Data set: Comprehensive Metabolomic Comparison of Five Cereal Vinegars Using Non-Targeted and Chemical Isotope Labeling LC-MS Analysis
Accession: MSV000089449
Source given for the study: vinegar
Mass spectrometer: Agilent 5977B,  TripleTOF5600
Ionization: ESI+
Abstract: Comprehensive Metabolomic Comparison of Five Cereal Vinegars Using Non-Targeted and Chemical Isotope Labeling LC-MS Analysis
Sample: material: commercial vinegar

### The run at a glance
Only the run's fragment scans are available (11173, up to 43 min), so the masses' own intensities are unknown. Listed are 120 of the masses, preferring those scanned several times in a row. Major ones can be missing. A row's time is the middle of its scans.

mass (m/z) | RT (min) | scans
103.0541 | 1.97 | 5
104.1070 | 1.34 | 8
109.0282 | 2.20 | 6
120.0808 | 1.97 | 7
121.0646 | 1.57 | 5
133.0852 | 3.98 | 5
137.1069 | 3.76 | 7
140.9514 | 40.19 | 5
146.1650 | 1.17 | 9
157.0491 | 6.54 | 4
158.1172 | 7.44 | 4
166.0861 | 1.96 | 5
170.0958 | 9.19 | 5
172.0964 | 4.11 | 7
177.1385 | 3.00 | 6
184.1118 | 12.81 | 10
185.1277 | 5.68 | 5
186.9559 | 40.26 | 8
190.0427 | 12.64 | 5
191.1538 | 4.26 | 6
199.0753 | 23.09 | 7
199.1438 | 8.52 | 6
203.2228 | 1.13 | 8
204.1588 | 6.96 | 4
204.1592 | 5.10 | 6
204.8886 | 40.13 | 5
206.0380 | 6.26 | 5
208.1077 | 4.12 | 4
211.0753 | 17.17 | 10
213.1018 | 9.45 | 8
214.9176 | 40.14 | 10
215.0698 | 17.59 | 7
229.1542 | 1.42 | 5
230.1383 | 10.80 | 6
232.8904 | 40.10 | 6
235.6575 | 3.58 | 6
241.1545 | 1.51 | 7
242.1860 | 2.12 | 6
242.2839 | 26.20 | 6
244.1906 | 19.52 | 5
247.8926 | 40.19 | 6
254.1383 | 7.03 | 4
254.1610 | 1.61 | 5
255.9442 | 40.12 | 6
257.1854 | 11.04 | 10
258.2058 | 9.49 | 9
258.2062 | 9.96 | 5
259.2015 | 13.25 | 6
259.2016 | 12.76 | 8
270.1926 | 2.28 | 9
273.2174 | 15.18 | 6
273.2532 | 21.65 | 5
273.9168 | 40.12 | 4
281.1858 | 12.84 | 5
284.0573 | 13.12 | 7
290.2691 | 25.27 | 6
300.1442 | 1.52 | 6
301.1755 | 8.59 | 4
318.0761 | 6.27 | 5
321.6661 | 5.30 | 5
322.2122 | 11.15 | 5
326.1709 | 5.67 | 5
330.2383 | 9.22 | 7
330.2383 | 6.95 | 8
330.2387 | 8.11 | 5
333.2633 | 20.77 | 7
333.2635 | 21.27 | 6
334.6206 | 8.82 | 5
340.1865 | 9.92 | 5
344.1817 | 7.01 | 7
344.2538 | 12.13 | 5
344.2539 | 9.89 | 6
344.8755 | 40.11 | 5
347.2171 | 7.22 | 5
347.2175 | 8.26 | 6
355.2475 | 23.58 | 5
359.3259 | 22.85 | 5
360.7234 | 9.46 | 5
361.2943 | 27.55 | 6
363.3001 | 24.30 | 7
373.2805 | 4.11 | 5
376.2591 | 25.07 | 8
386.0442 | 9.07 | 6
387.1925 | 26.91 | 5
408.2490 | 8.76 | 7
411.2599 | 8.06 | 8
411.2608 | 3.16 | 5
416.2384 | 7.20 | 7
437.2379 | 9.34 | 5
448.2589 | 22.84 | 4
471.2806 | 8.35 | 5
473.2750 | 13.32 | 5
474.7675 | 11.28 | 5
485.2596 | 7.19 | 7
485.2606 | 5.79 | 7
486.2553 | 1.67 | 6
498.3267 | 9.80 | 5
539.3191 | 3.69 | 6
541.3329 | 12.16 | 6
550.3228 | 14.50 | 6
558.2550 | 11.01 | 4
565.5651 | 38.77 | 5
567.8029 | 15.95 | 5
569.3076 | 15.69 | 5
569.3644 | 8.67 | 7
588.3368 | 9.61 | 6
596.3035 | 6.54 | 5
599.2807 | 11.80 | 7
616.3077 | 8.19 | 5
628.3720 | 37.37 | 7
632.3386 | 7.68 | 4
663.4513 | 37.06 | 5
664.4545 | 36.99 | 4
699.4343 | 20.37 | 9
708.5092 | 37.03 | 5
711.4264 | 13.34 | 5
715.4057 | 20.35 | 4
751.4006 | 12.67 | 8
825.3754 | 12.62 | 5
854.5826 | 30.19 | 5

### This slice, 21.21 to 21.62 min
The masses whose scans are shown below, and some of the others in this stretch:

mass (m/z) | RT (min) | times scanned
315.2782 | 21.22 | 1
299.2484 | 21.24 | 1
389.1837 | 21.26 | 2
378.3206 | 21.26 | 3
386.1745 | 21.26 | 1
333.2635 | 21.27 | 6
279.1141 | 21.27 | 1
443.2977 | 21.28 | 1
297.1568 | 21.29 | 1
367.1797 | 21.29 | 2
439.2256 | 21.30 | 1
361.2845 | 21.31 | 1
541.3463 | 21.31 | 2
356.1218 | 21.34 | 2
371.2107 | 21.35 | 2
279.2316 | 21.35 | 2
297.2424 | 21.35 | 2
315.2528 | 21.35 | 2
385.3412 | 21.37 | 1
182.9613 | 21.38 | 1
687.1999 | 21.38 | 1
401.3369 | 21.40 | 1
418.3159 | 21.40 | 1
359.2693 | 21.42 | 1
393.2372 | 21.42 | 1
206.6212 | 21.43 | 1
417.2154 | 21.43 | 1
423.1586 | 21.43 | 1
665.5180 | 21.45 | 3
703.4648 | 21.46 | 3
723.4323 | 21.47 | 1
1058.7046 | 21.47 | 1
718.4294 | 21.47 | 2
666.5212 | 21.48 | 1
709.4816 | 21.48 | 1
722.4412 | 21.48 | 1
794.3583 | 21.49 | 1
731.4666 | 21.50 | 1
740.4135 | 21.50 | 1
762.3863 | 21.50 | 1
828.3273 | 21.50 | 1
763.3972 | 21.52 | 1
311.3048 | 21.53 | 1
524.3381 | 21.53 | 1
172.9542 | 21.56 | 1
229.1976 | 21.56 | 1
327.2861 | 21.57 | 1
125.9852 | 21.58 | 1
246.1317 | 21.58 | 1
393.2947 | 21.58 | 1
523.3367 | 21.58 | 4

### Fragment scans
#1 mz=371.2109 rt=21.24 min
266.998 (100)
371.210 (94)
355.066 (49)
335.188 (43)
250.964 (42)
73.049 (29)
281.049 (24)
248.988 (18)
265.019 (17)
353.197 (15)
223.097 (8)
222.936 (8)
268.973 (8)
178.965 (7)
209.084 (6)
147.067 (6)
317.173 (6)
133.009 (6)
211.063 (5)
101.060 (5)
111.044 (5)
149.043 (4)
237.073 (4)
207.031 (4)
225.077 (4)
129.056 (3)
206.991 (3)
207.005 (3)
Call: Reads as siloxane background ion.

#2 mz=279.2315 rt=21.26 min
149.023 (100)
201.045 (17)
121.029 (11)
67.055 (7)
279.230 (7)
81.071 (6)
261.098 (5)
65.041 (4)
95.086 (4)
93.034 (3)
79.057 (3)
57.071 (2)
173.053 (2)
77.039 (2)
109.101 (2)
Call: Best ion formula, uncertain: C18H31O2+. This ion alone may not settle the call. Much of the strong signal is not assigned to this ion.

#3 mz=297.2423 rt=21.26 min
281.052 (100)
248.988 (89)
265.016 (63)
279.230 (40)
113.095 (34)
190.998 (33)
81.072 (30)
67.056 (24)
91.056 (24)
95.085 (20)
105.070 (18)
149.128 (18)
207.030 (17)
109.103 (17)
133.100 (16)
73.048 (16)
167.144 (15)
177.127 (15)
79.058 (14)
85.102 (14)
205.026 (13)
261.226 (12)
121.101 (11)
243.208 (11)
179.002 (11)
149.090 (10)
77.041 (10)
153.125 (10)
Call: Best ion formula, uncertain: C18H33O3+. Much of the strong signal is not assigned to this ion.

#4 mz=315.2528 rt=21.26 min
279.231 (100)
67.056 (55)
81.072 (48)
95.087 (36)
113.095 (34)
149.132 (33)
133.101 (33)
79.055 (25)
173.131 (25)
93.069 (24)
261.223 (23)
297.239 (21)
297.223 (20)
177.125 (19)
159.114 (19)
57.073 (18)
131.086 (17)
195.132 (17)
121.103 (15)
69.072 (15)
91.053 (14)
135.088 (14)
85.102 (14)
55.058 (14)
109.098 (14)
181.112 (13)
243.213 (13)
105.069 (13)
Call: Best ion formula, uncertain: C18H35O4+. This ion alone may not settle the call.

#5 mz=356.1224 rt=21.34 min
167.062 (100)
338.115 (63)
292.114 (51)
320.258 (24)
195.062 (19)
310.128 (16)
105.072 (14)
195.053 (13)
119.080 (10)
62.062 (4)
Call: Ranked ion formulas (unconfirmed): C16H20F2N3O2S+ 0.29. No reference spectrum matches.

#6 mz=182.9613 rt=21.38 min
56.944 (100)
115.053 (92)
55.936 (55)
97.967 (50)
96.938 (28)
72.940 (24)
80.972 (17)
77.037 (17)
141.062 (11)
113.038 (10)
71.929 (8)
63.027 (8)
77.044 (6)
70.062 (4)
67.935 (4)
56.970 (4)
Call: Reads as inorganic or metal-containing ion.

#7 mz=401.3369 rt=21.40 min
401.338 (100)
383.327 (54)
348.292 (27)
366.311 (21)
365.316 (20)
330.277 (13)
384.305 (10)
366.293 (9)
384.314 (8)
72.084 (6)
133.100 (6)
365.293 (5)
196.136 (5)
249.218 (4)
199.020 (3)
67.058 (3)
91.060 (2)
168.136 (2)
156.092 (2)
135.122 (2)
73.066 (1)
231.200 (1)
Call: Ion C22H45N2O4+, likely [M+H]+ of C22H44N2O4; structure open.
Fragment ions: 133.100 = C10H13+ | 249.218 = C12H29N2O3+ | 348.292 = C22H38NO2+ | 365.316 = C22H41N2O2+ | 383.327 = C22H43N2O3+ | 384.314 = C22H42NO4+ | 401.338 = C22H45N2O4+ (precursor)

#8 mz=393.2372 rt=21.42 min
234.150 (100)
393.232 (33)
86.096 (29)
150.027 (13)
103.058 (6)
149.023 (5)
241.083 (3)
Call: Ranked ion formulas (unconfirmed): C21H33N2O5+ 0.51. Top candidate: [M+H]+ of C21H32N2O5. If C21H33N2O5+: assigned ions: 234.150 C14H20NO2+, 149.023 C8H5O3+, 86.096 C5H12N+. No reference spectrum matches.

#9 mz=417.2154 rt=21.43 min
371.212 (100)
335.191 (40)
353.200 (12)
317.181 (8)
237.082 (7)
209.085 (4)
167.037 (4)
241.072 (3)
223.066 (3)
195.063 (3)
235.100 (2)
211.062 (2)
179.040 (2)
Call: Neutral losses: CH2O2 to 371.212, CH2O2 + H2O to 353.200. Ranked ion formulas (unconfirmed): C18H33N4O5S+ 0.18. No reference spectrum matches.

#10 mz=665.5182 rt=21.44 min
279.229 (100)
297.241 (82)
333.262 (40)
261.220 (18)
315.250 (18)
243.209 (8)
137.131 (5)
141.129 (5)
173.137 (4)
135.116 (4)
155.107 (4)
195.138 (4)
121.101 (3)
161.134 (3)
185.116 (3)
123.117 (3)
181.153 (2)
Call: Composition C36H73O10+; not identified further.
Fragment ions: 261.220 = C18H29O+ | 297.241 = C18H33O3+ | 333.262 = C18H37O5+

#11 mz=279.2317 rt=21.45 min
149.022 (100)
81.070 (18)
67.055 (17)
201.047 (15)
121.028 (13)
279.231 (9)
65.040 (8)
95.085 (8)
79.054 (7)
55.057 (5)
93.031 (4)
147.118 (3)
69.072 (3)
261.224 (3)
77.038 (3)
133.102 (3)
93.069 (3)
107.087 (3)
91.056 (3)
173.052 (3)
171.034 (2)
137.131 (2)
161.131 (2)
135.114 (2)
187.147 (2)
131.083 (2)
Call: Low-mass fragments fit 81.070 C6H9+, 79.054 C6H7+, 67.055 C5H7+. Formula: undetermined. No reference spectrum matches.

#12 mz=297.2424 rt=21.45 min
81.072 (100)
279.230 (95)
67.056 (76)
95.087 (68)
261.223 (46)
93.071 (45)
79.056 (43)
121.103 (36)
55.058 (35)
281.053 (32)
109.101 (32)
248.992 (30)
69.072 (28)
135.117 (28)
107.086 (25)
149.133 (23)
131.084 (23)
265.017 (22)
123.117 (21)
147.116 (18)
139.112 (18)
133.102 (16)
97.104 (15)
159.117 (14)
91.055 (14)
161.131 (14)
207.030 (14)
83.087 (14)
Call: Best ion formula, uncertain: C18H33O3+. This scan alone may not settle the call.

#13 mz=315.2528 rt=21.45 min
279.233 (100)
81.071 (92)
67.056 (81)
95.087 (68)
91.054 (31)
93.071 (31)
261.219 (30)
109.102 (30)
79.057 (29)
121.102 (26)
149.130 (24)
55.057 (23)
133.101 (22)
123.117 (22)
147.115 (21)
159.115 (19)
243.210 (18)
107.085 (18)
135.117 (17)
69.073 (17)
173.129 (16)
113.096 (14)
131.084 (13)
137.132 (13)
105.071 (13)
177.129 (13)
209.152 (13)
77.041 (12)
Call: Ion C18H35O4+, likely [M+H]+ of C18H34O4; structure open. Likely class: Fatty Acyls.
Fragment ions: 81.071 = C6H9+ | 91.054 = C7H7+ | 93.071 = C7H9+ | 95.087 = C7H11+ | 105.071 = C8H9+ | 107.085 = C8H11+ | 109.102 = C8H13+ | 113.096 = C7H13O+ | 121.102 = C9H13+ | 123.117 = C9H15+ | 133.101 = C10H13+ | 135.117 = C10H15+ | 137.132 = C10H17+ | 243.210 = C18H27+ | 279.233 = C18H31O2+

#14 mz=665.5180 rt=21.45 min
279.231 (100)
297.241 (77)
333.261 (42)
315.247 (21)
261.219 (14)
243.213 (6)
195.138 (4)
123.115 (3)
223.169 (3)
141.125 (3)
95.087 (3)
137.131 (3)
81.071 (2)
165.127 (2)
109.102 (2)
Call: Composition C36H73O10+; not identified further. Likely class: Fatty Acyls.
Fragment ions: 243.213 = C18H27+ | 279.231 = C18H31O2+ | 297.241 = C18H33O3+

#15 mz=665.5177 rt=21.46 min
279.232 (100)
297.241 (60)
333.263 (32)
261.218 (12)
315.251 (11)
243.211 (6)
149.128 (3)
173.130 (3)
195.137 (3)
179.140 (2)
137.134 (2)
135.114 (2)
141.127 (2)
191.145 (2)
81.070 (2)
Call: Composition C36H73O10+; not identified further.
Fragment ions: 243.211 = C18H27+ | 279.232 = C18H31O2+ | 297.241 = C18H33O3+ | 333.263 = C18H37O5+

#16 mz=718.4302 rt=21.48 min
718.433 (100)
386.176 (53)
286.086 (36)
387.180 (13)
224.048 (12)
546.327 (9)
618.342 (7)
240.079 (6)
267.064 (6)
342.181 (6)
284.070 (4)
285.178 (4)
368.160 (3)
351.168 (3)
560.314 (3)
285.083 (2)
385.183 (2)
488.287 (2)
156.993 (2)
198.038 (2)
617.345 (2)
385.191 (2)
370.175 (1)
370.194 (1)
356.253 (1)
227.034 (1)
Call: Ranked ion formulas (unconfirmed): C36H65NO11P+ 0.14. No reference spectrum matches.

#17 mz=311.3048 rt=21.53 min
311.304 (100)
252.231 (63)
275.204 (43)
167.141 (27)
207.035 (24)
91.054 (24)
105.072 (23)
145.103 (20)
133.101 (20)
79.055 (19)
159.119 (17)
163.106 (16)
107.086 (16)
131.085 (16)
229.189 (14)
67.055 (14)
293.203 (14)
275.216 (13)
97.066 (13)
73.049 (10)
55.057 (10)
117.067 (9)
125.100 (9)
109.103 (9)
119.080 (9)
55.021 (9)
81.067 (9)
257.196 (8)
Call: Low-mass fragments fit 107.086 C8H11+, 97.066 C6H9O+, 79.055 C6H7+, 67.055 C5H7+. Formula: undetermined. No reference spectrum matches.

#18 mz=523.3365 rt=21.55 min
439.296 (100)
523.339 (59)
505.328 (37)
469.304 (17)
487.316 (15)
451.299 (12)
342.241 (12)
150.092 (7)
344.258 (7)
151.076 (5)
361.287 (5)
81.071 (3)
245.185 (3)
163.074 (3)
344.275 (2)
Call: C28H47N2O7+ fits the precursor's mass; [M+H]+ of C28H46N2O7. Structure not assigned.
Fragment ions: 150.092 = C9H12NO+ | 151.076 = C9H11O2+ | 342.241 = C22H32NO2+ | 344.258 = C22H34NO2+ | 361.287 = C22H37N2O2+ | 439.296 = C27H39N2O3+ | 451.299 = C28H39N2O3+ | 487.316 = C28H43N2O5+ | 505.328 = C28H45N2O6+ | 523.339 = C28H47N2O7+ (precursor)

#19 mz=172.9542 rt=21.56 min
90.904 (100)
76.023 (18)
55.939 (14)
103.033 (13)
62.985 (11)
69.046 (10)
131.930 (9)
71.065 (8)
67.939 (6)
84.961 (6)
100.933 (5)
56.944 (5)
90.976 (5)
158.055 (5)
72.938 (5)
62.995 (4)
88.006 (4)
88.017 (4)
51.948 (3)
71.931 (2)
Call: Reads as inorganic or metal-containing ion.

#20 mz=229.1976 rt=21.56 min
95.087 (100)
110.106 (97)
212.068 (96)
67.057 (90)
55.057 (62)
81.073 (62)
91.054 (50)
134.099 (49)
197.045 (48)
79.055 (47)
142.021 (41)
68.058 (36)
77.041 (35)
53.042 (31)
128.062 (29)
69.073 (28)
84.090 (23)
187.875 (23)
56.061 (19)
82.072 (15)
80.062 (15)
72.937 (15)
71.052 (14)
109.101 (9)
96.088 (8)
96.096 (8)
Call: Low-mass fragments fit 79.055 C6H7+. Formula: undetermined. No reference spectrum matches.

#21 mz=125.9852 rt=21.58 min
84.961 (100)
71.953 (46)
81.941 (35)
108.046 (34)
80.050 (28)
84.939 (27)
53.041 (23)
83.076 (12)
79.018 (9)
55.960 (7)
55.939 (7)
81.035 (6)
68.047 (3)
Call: Neutral losses: 3 H2O to 71.953. Low-mass fragments fit 79.018 C5H3O+. Formula: undetermined. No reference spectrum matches.

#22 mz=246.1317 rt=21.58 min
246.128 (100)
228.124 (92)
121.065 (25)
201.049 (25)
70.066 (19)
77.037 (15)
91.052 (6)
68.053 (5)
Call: Ranked ion formulas (unconfirmed): C11H20NO5+ 0.83. Top candidate: [M+H]+ of C11H19NO5. If C11H20NO5+: peaks explained: 228.124 C11H18NO4+, 121.065 C8H9O+, 70.066 C4H8N+. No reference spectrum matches.

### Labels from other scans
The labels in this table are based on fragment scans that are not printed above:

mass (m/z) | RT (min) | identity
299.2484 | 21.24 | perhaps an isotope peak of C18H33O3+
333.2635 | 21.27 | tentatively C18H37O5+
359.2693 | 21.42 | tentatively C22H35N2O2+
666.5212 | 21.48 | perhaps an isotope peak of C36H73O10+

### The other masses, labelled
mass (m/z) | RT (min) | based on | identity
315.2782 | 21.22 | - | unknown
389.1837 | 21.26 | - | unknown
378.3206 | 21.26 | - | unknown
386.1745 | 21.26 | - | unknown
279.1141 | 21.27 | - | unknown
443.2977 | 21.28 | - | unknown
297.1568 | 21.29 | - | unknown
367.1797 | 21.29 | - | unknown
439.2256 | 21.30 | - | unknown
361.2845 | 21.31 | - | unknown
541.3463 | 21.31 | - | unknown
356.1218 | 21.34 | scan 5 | unknown
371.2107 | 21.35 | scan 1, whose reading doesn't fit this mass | unknown
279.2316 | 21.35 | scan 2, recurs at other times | tentatively C18H31O2+ (the spectrum may be mixed) (perhaps background, or a peak's tail)
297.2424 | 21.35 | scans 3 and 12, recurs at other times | tentatively C18H33O3+ (the spectrum may be mixed) (perhaps background, or a peak's tail)
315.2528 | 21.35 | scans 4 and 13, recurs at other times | probably C18H34O4 [M+H]+ (perhaps background, or a peak's tail)
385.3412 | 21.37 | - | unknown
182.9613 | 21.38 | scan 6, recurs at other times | probably an inorganic or metal-containing ion (perhaps background, or a peak's tail)
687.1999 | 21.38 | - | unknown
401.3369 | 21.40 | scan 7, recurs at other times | probably C22H44N2O4 [M+H]+ (perhaps background, or a peak's tail)
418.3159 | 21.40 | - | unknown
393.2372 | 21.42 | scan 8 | unknown
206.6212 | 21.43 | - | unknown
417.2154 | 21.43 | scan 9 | unknown
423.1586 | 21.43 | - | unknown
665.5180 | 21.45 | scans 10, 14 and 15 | C36H73O10+
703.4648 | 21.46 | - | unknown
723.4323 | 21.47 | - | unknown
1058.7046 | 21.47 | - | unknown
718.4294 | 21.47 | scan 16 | unknown
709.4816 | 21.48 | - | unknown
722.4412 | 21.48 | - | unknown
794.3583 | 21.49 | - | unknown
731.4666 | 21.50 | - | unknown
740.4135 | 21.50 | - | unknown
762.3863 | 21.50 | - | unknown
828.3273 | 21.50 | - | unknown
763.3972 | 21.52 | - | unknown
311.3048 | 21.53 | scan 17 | unknown
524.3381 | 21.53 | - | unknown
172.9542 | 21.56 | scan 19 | probably an inorganic or metal-containing ion
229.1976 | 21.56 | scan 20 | unknown
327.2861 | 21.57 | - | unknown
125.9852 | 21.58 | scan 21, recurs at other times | unknown (perhaps background, or a peak's tail)
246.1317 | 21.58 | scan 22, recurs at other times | unknown (perhaps background, or a peak's tail)
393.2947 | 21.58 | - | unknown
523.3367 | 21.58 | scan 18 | probably C28H46N2O7 [M+H]+